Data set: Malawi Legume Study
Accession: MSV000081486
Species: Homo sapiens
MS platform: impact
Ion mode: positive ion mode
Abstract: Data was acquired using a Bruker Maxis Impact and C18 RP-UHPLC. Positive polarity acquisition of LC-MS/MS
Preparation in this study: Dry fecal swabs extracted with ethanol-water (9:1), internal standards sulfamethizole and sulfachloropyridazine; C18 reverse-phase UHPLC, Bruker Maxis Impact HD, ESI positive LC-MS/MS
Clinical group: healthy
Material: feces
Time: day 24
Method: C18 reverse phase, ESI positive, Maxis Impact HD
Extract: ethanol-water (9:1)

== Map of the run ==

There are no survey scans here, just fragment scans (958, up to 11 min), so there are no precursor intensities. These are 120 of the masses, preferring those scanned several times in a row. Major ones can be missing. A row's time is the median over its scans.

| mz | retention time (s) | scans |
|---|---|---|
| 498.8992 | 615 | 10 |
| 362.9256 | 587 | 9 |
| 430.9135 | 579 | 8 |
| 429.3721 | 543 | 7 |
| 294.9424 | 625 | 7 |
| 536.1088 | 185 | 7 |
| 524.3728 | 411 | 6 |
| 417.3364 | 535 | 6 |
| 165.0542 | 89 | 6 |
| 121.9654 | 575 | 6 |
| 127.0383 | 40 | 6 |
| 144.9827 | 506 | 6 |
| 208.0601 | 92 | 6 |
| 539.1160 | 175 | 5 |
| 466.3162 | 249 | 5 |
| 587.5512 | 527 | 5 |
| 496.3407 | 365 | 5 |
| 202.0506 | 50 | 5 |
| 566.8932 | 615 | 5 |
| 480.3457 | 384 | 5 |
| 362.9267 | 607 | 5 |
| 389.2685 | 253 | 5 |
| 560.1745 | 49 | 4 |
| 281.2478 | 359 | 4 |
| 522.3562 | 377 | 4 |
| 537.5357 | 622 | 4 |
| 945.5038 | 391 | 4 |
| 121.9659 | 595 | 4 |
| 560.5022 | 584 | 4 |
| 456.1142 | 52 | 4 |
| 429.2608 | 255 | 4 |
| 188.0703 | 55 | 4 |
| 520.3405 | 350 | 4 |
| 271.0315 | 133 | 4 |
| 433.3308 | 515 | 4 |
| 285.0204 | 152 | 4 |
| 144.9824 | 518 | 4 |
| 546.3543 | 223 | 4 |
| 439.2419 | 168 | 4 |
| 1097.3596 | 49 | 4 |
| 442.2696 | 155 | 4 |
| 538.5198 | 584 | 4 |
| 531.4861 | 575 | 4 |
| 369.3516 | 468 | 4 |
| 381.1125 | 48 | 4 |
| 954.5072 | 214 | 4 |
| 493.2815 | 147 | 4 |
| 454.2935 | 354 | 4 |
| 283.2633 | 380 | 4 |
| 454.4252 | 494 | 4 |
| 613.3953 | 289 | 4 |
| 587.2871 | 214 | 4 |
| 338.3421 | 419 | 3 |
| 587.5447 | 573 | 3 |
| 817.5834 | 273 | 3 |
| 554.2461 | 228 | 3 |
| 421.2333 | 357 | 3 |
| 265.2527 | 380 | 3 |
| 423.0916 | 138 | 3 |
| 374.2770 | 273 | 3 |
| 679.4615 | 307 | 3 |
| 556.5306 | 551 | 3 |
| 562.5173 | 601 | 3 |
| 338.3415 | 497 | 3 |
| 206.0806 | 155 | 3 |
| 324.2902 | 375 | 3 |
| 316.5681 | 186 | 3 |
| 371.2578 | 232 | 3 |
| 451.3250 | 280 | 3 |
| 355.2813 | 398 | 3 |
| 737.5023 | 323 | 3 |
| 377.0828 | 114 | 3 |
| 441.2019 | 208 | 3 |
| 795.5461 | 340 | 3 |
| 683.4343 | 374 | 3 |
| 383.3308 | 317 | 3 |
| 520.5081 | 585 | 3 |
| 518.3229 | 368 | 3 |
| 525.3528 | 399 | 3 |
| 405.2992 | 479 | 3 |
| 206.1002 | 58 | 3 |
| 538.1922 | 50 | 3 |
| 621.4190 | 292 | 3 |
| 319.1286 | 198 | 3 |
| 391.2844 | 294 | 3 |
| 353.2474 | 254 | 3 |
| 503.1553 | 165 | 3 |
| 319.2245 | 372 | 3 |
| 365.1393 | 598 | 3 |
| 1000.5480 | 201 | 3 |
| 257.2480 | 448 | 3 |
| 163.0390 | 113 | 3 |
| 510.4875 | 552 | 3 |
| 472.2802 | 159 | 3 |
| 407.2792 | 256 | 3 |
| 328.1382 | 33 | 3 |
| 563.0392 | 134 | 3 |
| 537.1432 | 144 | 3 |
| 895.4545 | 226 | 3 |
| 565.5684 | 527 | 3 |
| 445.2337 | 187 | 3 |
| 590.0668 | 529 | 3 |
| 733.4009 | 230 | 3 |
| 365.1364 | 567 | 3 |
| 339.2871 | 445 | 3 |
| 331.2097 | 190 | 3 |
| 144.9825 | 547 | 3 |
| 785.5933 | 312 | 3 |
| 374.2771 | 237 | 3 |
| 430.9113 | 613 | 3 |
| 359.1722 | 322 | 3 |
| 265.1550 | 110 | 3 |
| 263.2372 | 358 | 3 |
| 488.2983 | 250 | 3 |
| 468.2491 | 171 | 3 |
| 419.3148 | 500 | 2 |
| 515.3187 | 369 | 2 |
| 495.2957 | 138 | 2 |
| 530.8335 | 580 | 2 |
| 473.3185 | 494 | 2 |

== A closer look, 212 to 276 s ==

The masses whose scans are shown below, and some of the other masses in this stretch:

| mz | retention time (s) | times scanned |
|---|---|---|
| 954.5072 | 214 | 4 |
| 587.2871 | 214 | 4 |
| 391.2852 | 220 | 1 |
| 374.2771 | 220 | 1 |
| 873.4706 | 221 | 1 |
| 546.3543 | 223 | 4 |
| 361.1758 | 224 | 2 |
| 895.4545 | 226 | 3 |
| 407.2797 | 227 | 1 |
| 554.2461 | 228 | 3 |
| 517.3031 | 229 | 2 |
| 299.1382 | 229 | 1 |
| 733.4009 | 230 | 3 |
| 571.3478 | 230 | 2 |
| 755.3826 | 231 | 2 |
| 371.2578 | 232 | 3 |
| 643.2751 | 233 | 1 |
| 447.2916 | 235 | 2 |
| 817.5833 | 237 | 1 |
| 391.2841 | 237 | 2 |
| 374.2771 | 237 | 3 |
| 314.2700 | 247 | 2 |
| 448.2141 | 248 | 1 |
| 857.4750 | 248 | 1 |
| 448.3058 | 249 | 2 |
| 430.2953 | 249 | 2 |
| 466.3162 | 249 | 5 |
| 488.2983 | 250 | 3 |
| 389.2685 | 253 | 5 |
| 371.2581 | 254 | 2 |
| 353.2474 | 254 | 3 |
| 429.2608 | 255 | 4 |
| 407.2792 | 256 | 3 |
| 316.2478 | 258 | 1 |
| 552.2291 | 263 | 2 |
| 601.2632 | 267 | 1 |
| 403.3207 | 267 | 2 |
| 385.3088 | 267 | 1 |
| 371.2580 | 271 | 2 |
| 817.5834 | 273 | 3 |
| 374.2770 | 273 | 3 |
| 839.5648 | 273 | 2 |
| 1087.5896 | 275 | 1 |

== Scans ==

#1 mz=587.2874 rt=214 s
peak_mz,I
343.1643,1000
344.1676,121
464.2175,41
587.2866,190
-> Likely formula C33H38N4O6 ([M+H]+, ion C33H39N4O6+). Confidence 0.94. Class: Tetrapyrroles and derivatives.
Ranked candidates for C33H38N4O6 [M+H]+:
C=CC1=C(C)C(Cc2[nH]c(C=C3N=C(CC4NC(=O)C(C)=C4C=C)C(C)=C3CCC(=O)O)c(CCC(=O)O)c2C)NC1=O (in silico) 13%
other 87%
Fragment ions:
m/z 587.2866 C33H39N4O6+ (precursor)
m/z 464.2175 C26H30N3O5+ (C7H9NO lost)
m/z 343.1643 C19H23N2O4+

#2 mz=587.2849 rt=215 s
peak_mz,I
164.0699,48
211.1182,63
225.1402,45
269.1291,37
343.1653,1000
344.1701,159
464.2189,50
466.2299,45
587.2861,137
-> Likely formula C33H38N4O6 ([M+H]+, ion C33H39N4O6+). Confidence 0.96. Class: Tetrapyrroles and derivatives.
Ranked candidates for C33H38N4O6 [M+H]+:
C=CC1=C(C)C(Cc2[nH]c(C=C3N=C(CC4NC(=O)C(C)=C4C=C)C(C)=C3CCC(=O)O)c(CCC(=O)O)c2C)NC1=O (in silico) 13%
other 87%
Fragment ions:
m/z 587.2861 C33H39N4O6+ (precursor)
m/z 343.1653 C19H23N2O4+
m/z 225.1402 C15H17N2+
m/z 164.0699 C9H10NO2+

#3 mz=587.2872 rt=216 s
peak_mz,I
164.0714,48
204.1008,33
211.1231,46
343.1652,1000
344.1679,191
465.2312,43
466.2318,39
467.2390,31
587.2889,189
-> Likely formula C33H38N4O6 ([M+H]+, ion C33H39N4O6+). Confidence 0.95. Class: Tetrapyrroles and derivatives.
Ranked candidates for C33H38N4O6 [M+H]+:
C=CC1=C(C)C(Cc2[nH]c(C=C3N=C(CC4NC(=O)C(C)=C4C=C)C(C)=C3CCC(=O)O)c(CCC(=O)O)c2C)NC1=O (in silico) 13%
other 87%
Fragment ions:
m/z 587.2889 C33H39N4O6+ (precursor)
m/z 343.1652 C19H23N2O4+
m/z 211.1231 C14H15N2+
m/z 164.0714 C9H10NO2+

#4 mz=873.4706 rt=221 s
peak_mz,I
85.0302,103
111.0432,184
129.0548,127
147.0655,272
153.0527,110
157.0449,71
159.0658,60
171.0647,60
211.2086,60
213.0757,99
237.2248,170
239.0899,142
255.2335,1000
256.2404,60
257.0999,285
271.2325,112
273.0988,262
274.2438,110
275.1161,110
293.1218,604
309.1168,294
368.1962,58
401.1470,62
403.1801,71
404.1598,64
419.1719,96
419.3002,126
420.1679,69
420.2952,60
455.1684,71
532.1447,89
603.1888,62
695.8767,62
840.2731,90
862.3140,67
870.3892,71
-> Tentative composition C40H73O20+. Confidence 0.71.
Ranked candidates for C40H72O20 [M+H]+:
CCCCCC(CCCCCCCCCC(=O)O)OC1OC(C)C(O)C(O)C1OC1OC(CO)C(O)C(O)C1OC1OC(C)C(OC2OC(C)C(O)C(O)C2O)C(O)C1O 14%
CCCCCC(CCCCCCCCCC(=O)O)OC1OC(CO)C(O)C(O)C1OC1OC(C)C(OC2OC(C)C(OC3OC(C)C(O)C(O)C3O)C(O)C2O)C(O)C1O 4%
other 82%
Fragment ions:
m/z 455.1684 C25H27O8+
m/z 419.3002 C22H43O7+
m/z 419.1719 C22H27O8+
m/z 403.1801 C15H31O12+
m/z 401.1470 C18H25O10+
m/z 309.1168 C12H21O9+
m/z 293.1218 C12H21O8+
m/z 273.0988 C12H17O7+
m/z 255.2335 C16H31O2+
m/z 239.0899 C12H15O5+
m/z 213.0757 C10H13O5+
m/z 171.0647 C8H11O4+
m/z 159.0658 C7H11O4+
m/z 147.0655 C6H11O4+
m/z 129.0548 C6H9O3+
m/z 111.0432 C6H7O2+

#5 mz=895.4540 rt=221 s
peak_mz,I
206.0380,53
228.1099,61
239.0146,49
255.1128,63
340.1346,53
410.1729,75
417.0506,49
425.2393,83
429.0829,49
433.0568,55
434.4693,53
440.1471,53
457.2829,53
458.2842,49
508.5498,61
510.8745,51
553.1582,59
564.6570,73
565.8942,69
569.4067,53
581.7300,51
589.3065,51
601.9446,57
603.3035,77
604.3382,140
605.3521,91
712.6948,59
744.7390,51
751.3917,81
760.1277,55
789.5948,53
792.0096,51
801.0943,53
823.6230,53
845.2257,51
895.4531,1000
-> Tentative composition C40H72NaO20+. Another ion of the same compound would help confirm this. Confidence 0.69.
Fragment ions:
m/z 895.4531 C40H72NaO20+ (precursor)
m/z 589.3065 C25H49O15+
m/z 457.2829 C24H41O8+
m/z 425.2393 C19H37O10+

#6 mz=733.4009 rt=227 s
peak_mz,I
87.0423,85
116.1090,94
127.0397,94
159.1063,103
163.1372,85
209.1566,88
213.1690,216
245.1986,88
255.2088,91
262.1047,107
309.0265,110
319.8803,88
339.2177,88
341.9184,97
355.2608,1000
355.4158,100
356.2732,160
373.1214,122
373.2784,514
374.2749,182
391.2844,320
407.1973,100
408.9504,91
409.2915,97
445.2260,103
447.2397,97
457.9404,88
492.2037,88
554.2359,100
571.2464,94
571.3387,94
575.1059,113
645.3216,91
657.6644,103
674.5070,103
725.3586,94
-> The ion is C36H61O15+. Confidence 0.94.
Fragment ions:
m/z 445.2260 C18H37O12+
m/z 391.2844 C24H39O4+
m/z 373.1214 C27H17O2+
m/z 355.2608 C24H35O2+
m/z 339.2177 C19H31O5+
m/z 309.0265 C13H9O9+
m/z 255.2088 C19H27+
m/z 127.0397 C6H7O3+

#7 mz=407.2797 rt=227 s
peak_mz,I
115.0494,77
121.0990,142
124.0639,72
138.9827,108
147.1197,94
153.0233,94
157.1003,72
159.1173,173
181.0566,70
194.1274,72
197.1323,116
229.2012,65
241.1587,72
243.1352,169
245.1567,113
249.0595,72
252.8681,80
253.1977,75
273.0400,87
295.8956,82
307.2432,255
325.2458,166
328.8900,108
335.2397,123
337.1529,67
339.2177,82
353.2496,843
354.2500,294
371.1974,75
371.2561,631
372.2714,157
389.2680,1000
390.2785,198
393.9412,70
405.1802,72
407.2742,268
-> The ion is C24H39O5+. Confidence 1.00. Class: Steroids and steroid derivatives.
Fragment ions:
m/z 389.2680 C24H37O4+ (H2O lost)
m/z 371.2561 C24H35O3+ (2 H2O lost)
m/z 353.2496 C24H33O2+ (3 H2O lost)
m/z 339.2177 C19H31O5+ (C5H8 lost)
m/z 335.2397 C24H31O+
m/z 307.2432 C23H31+
m/z 197.1323 C15H17+
m/z 159.1173 C12H15+
m/z 157.1003 C12H13+

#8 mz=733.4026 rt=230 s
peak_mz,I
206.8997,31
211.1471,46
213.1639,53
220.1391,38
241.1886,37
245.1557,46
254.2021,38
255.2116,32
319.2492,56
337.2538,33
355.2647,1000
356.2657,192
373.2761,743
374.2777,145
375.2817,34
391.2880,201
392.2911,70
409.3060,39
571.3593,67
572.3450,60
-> Likely formula C36H60O15 ([M+H]+, ion C36H61O15+). Confidence 0.93. Class: Steroids and steroid derivatives.
Ranked candidates for C36H60O15 [M+H]+:
CC(CCC(=O)O)C1CCC2C3C(O)CC4CC(OC5OC(CO)C(OC6OC(CO)C(O)C(O)C6O)C(O)C5O)CCC4(C)C3CC(O)C12C (in silico) 16%
CC(CCC(=O)O)C1CCC2C3C(OC4OC(CO)C(O)C(O)C4O)CC4CC(O)CCC4(C)C3CC(OC3OC(CO)C(O)C(O)C3O)C12C 7%
CC(CCC(=O)O)C1CCC2C3C(O)CC4CC(OC5OC(CO)C(O)C(OC6OC(CO)C(O)C(O)C6O)C5O)CCC4(C)C3CC(O)C12C (in silico) 5%
other 72%
Fragment ions:
m/z 571.3593 C34H51O7+
m/z 373.2761 C24H37O3+
m/z 355.2647 C24H35O2+
m/z 319.2492 C17H35O5+
m/z 245.1557 C16H21O2+
m/z 213.1639 C16H21+
m/z 211.1471 C16H19+

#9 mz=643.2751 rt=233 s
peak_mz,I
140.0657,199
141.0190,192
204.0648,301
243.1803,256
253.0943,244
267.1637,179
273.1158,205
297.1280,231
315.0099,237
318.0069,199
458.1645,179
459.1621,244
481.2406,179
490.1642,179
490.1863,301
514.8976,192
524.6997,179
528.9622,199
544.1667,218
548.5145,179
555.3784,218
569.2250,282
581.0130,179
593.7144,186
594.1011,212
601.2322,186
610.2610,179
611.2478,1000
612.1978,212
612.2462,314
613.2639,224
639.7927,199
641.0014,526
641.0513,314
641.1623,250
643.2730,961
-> Neutral losses: CH2O to 613.2639, CH4O to 611.2478.

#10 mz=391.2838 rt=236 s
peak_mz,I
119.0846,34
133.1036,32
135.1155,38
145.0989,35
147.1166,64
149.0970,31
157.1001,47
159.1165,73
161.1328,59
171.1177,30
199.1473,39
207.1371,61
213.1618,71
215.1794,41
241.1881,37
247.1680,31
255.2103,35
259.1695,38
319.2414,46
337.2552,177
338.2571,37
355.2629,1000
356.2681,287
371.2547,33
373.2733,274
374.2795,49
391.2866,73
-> The ion is C24H39O4+. Confidence 1.00. Class: Steroids and steroid derivatives.
Fragment ions:
m/z 391.2866 C24H39O4+ (precursor)
m/z 373.2733 C24H37O3+ (H2O lost)
m/z 355.2629 C24H35O2+ (2 H2O lost)
m/z 337.2552 C24H33O+ (3 H2O lost)
m/z 319.2414 C24H31+
m/z 215.1794 C16H23+ (C8H16O4 lost)
m/z 207.1371 C13H19O2+ (C11H20O2 lost)
m/z 161.1328 C12H17+
m/z 159.1165 C12H15+
m/z 157.1001 C12H13+
m/z 147.1166 C11H15+

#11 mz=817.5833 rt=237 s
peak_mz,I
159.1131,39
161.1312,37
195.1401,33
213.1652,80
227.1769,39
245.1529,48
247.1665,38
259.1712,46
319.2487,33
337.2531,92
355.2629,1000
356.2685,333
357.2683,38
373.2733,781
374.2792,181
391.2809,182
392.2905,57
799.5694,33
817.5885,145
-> The ion is C48H81O10+. Confidence 1.00. Class: Steroids and steroid derivatives.
Fragment ions:
m/z 817.5885 C48H81O10+ (precursor)
m/z 373.2733 C24H37O3+
m/z 355.2629 C24H35O2+
m/z 337.2531 C24H33O+
m/z 259.1712 C17H23O2+
m/z 245.1529 C16H21O2+
m/z 213.1652 C16H21+

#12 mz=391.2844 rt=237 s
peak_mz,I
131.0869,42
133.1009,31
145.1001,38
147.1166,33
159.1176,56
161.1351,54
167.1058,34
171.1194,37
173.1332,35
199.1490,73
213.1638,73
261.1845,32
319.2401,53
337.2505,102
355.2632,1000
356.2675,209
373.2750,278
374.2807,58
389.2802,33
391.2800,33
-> The ion is C24H39O4+. Confidence 1.00. Class: Steroids and steroid derivatives.
Fragment ions:
m/z 391.2800 C24H39O4+ (precursor)
m/z 373.2750 C24H37O3+ (H2O lost)
m/z 355.2632 C24H35O2+ (2 H2O lost)
m/z 337.2505 C24H33O+ (3 H2O lost)
m/z 319.2401 C24H31+
m/z 213.1638 C16H21+ (C8H18O4 lost)
m/z 199.1490 C15H19+ (C9H20O4 lost)
m/z 159.1176 C12H15+
m/z 131.0869 C10H11+

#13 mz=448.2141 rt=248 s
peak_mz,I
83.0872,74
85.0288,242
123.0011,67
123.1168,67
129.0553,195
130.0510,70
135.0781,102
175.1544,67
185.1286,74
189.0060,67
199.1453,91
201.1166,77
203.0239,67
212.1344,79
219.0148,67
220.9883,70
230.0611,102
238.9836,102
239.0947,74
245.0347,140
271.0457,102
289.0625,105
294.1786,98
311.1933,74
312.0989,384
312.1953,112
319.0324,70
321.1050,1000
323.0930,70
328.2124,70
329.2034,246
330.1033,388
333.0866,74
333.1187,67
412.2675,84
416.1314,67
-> Fragments with one fitting formula: 129.0553 C6H9O3+, 123.1168 C9H15+, 85.0288 C4H5O2+.

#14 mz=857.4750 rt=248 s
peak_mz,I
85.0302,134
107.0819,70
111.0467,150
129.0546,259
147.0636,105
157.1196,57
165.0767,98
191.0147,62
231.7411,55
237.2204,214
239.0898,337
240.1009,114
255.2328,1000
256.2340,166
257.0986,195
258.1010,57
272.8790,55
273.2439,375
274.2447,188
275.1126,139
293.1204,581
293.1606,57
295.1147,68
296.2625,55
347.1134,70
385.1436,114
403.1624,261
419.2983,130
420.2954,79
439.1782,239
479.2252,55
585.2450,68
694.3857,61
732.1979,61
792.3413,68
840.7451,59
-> Likely formula C40H72O19 ([M+H]+, ion C40H73O19+). Confidence 0.93.
Ranked candidates for C40H72O19 [M+H]+:
Operculinic acid C, CCCCCC(CCCCCCCCCC(=O)O)OC1OC(C)C(O)C(O)C1OC1OC(C)C(OC2OC(C)C(OC3OC(C)C(O)C(O)C3O)C(O)C2O)C(O)C1O 15%
CCCCCC(CCCCCCCCCC(=O)O)OC1OC(C)C(O)C(O)C1OC1OC(C)C(O)C(O)C1OC1OC(C)C(OC2OC(C)C(O)C(O)C2O)C(O)C1O 8%
other 77%
Fragment ions:
m/z 419.2983 C22H43O7+
m/z 403.1624 C18H27O10+
m/z 385.1436 C25H21O4+
m/z 347.1134 C18H19O7+
m/z 293.1606 C13H25O7+
m/z 275.1126 C12H19O7+
m/z 273.2439 C16H33O3+
m/z 255.2328 C16H31O2+
m/z 239.0898 C12H15O5+
m/z 237.2204 C16H29O+
m/z 165.0767 C6H13O5+
m/z 129.0546 C6H9O3+

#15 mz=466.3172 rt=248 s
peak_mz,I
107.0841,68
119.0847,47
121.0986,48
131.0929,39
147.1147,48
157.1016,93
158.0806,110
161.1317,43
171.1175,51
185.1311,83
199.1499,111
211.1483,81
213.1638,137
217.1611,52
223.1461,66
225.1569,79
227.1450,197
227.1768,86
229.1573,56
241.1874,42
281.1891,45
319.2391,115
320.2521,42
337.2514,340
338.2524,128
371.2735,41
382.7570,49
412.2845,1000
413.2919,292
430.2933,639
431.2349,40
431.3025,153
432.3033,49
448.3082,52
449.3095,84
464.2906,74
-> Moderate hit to glycocholic acid, CC(CCC(O)=NCC(=O)O)C1CCC2C3C(O)CC4CC(O)CCC4(C)C3CC(O)C12C; C26H43NO6 as [M+H]+. The formula is firmer than the structure. Belongs to Steroids and steroid derivatives.
Fragment ions:
m/z 448.3082 C26H42NO5+ (H2O lost)
m/z 430.2933 C26H40NO4+ (2 H2O lost)
m/z 413.2919 C23H41O6+ (C3H3N lost)
m/z 412.2845 C26H38NO3+ (3 H2O lost)
m/z 337.2514 C24H33O+
m/z 229.1573 C16H21O+
m/z 227.1450 C16H19O+
m/z 213.1638 C16H21+
m/z 211.1483 C16H19+
m/z 199.1499 C15H19+
m/z 185.1311 C14H17+
m/z 171.1175 C13H15+
m/z 158.0806 C7H12NO3+
m/z 157.1016 C12H13+

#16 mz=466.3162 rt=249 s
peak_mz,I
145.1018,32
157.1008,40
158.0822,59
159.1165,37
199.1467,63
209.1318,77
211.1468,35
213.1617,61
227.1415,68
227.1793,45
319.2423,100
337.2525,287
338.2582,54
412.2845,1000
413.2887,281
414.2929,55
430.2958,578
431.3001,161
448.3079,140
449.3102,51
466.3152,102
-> Neutral formula C26H43NO6 ([M+H]+); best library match glycocholic acid, SMILES CC(CCC(O)=NCC(=O)O)C1CCC2C3C(O)CC4CC(O)CCC4(C)C3CC(O)C12C. (Steroids and steroid derivatives).
Fragment ions:
m/z 466.3152 C26H44NO6+ (precursor)
m/z 448.3079 C26H42NO5+ (H2O lost)
m/z 430.2958 C26H40NO4+ (2 H2O lost)
m/z 412.2845 C26H38NO3+ (3 H2O lost)
m/z 337.2525 C24H33O+
m/z 319.2423 C24H31+
m/z 227.1793 C17H23+
m/z 227.1415 C16H19O+
m/z 211.1468 C16H19+
m/z 209.1318 C16H17+
m/z 199.1467 C15H19+
m/z 159.1165 C12H15+
m/z 158.0822 C7H12NO3+
m/z 157.1008 C12H13+

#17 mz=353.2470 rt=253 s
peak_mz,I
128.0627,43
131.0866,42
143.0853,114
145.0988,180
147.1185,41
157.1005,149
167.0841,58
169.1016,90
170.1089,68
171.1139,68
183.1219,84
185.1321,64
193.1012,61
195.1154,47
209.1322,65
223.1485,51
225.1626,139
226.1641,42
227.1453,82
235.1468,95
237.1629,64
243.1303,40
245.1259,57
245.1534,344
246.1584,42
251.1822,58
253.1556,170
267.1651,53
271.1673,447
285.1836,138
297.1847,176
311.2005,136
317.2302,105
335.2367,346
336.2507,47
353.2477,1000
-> The ion is C24H33O2+. Confidence 1.00. Class: Steroids and steroid derivatives.
Fragment ions:
m/z 353.2477 C24H33O2+ (precursor)
m/z 335.2367 C24H31O+ (H2O lost)
m/z 311.2005 C21H27O2+ (C3H6 lost)
m/z 297.1847 C20H25O2+ (C4H8 lost)
m/z 285.1836 C19H25O2+ (C5H8 lost)
m/z 271.1673 C18H23O2+ (C6H10 lost)
m/z 245.1534 C16H21O2+ (C8H12 lost)
m/z 237.1629 C18H21+ (C6H12O2 lost)
m/z 235.1468 C18H19+ (C6H14O2 lost)
m/z 225.1626 C17H21+ (C7H12O2 lost)
m/z 223.1485 C17H19+ (C7H14O2 lost)
m/z 209.1322 C16H17+ (C8H16O2 lost)
m/z 195.1154 C15H15+ (C9H18O2 lost)
m/z 193.1012 C15H13+ (C9H20O2 lost)
m/z 185.1321 C14H17+ (C10H16O2 lost)
m/z 169.1016 C13H13+ (C11H20O2 lost)
m/z 157.1005 C12H13+ (C12H20O2 lost)
m/z 143.0853 C11H11+
m/z 131.0866 C10H11+

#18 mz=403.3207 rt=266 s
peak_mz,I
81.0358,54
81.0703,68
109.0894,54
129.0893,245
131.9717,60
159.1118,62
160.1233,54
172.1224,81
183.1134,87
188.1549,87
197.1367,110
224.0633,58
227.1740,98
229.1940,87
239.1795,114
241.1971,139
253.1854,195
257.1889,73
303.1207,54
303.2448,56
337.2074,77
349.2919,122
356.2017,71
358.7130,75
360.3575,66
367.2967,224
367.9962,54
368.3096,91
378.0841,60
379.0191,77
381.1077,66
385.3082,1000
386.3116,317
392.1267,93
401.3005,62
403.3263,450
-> The ion is C26H43O3+. Confidence 0.92.
Ranked candidates for C26H42O3 [M+H]+:
CC(CCCC(C)(C)O)C1CCC2C(=CC=C3CC(O)CCC3=O)CCCC21C 7%
CC(=O)C12CCCCC1CC1C3CC(C)C4(O)CC(O)CCC4(C)C3CCC12C 6%
CC(CCCC(C)(C)O)C1CCC2C(C=CC3=CC(O)CC(O)C3)=CCCC21C 6%
other 81%
Fragment ions:
m/z 385.3082 C26H41O2+ (H2O lost)
m/z 349.2919 C26H37+ (3 H2O lost)
m/z 257.1889 C18H25O+ (C8H18O2 lost)
m/z 241.1971 C18H25+ (C8H18O3 lost)
m/z 229.1940 C17H25+ (C9H18O3 lost)
m/z 81.0703 C6H9+

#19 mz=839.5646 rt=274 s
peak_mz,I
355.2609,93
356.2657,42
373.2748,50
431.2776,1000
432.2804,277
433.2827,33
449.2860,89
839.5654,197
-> The ion is C48H80NaO10+. Confidence 1.00. Class: Steroids and steroid derivatives.
Fragment ions:
m/z 839.5654 C48H80NaO10+ (precursor)
m/z 373.2748 C24H37O3+

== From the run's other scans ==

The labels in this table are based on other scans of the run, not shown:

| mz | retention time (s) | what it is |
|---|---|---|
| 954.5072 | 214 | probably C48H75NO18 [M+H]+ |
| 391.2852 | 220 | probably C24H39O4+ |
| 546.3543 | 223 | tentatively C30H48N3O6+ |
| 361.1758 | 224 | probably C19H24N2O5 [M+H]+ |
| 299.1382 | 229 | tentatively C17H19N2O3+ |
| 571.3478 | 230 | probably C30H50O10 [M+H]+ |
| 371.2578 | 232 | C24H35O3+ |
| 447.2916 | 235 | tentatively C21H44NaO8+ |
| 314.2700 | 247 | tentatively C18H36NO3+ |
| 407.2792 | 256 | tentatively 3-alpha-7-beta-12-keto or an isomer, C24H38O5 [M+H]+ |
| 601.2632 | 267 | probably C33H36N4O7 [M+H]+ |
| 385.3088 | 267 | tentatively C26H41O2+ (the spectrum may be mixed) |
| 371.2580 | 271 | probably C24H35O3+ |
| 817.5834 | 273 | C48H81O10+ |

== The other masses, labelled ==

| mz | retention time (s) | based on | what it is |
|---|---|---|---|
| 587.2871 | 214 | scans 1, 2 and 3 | probably C33H38N4O6 [M+H]+ |
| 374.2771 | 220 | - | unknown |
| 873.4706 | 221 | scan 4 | tentatively C40H73O20+ |
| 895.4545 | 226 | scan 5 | tentatively C40H72NaO20+ |
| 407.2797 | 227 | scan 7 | C24H39O5+ |
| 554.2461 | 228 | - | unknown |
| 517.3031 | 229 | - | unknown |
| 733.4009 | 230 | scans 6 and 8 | probably C36H60O15 [M+H]+ |
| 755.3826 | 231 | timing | probably [M+Na]+ of the molecule that gives 733.4009 (C36H60O15) |
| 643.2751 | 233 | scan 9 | unknown |
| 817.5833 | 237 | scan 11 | C48H81O10+ |
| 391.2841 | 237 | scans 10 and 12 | C24H39O4+ |
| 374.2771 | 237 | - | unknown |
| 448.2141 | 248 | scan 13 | unknown |
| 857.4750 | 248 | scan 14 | probably C40H72O19 [M+H]+ |
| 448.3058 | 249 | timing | probably [M+H-H2O]+ of the molecule that gives 466.3162 (putatively glycocholic acid) |
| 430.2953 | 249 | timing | probably [M+H-2H2O]+ of the molecule that gives 466.3162 (putatively glycocholic acid) |
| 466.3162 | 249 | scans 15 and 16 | putatively glycocholic acid, C26H43NO6 [M+H]+ |
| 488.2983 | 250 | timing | probably [M+Na]+ of the molecule that gives 466.3162 (putatively glycocholic acid) |
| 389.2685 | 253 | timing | probably [M+H-H2O]+ of the molecule that gives 407.2792 (tentatively 3-alpha-7-beta-12-keto or an isomer) |
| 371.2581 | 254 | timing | probably [M+H-2H2O]+ of the molecule that gives 407.2792 (tentatively 3-alpha-7-beta-12-keto or an isomer) |
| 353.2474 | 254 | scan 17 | C24H33O2+ |
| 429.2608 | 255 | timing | probably [M+Na]+ of the molecule that gives 407.2792 (tentatively 3-alpha-7-beta-12-keto or an isomer) |
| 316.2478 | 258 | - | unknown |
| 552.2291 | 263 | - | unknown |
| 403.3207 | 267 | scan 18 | C26H43O3+ |
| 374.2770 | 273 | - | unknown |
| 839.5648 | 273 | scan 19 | C48H80NaO10+ |
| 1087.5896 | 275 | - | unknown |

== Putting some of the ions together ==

- At 230 s, 2 masses probably come from one molecule, C36H60O15: 733.4009 [M+H]+ and 755.3826 [M+Na]+.
- At 249 s, 4 masses probably come from one molecule, putatively glycocholic acid (C26H43NO6): 466.3162 [M+H]+, 488.2983 [M+Na]+, 448.3058 [M+H-H2O]+ and 430.2953 [M+H-2H2O]+.
- At 256 s, 4 masses probably come from one molecule, tentatively 3-alpha-7-beta-12-keto or an isomer (C24H38O5): 407.2792 [M+H]+, 429.2608 [M+Na]+, 389.2685 [M+H-H2O]+ and 371.2581 [M+H-2H2O]+.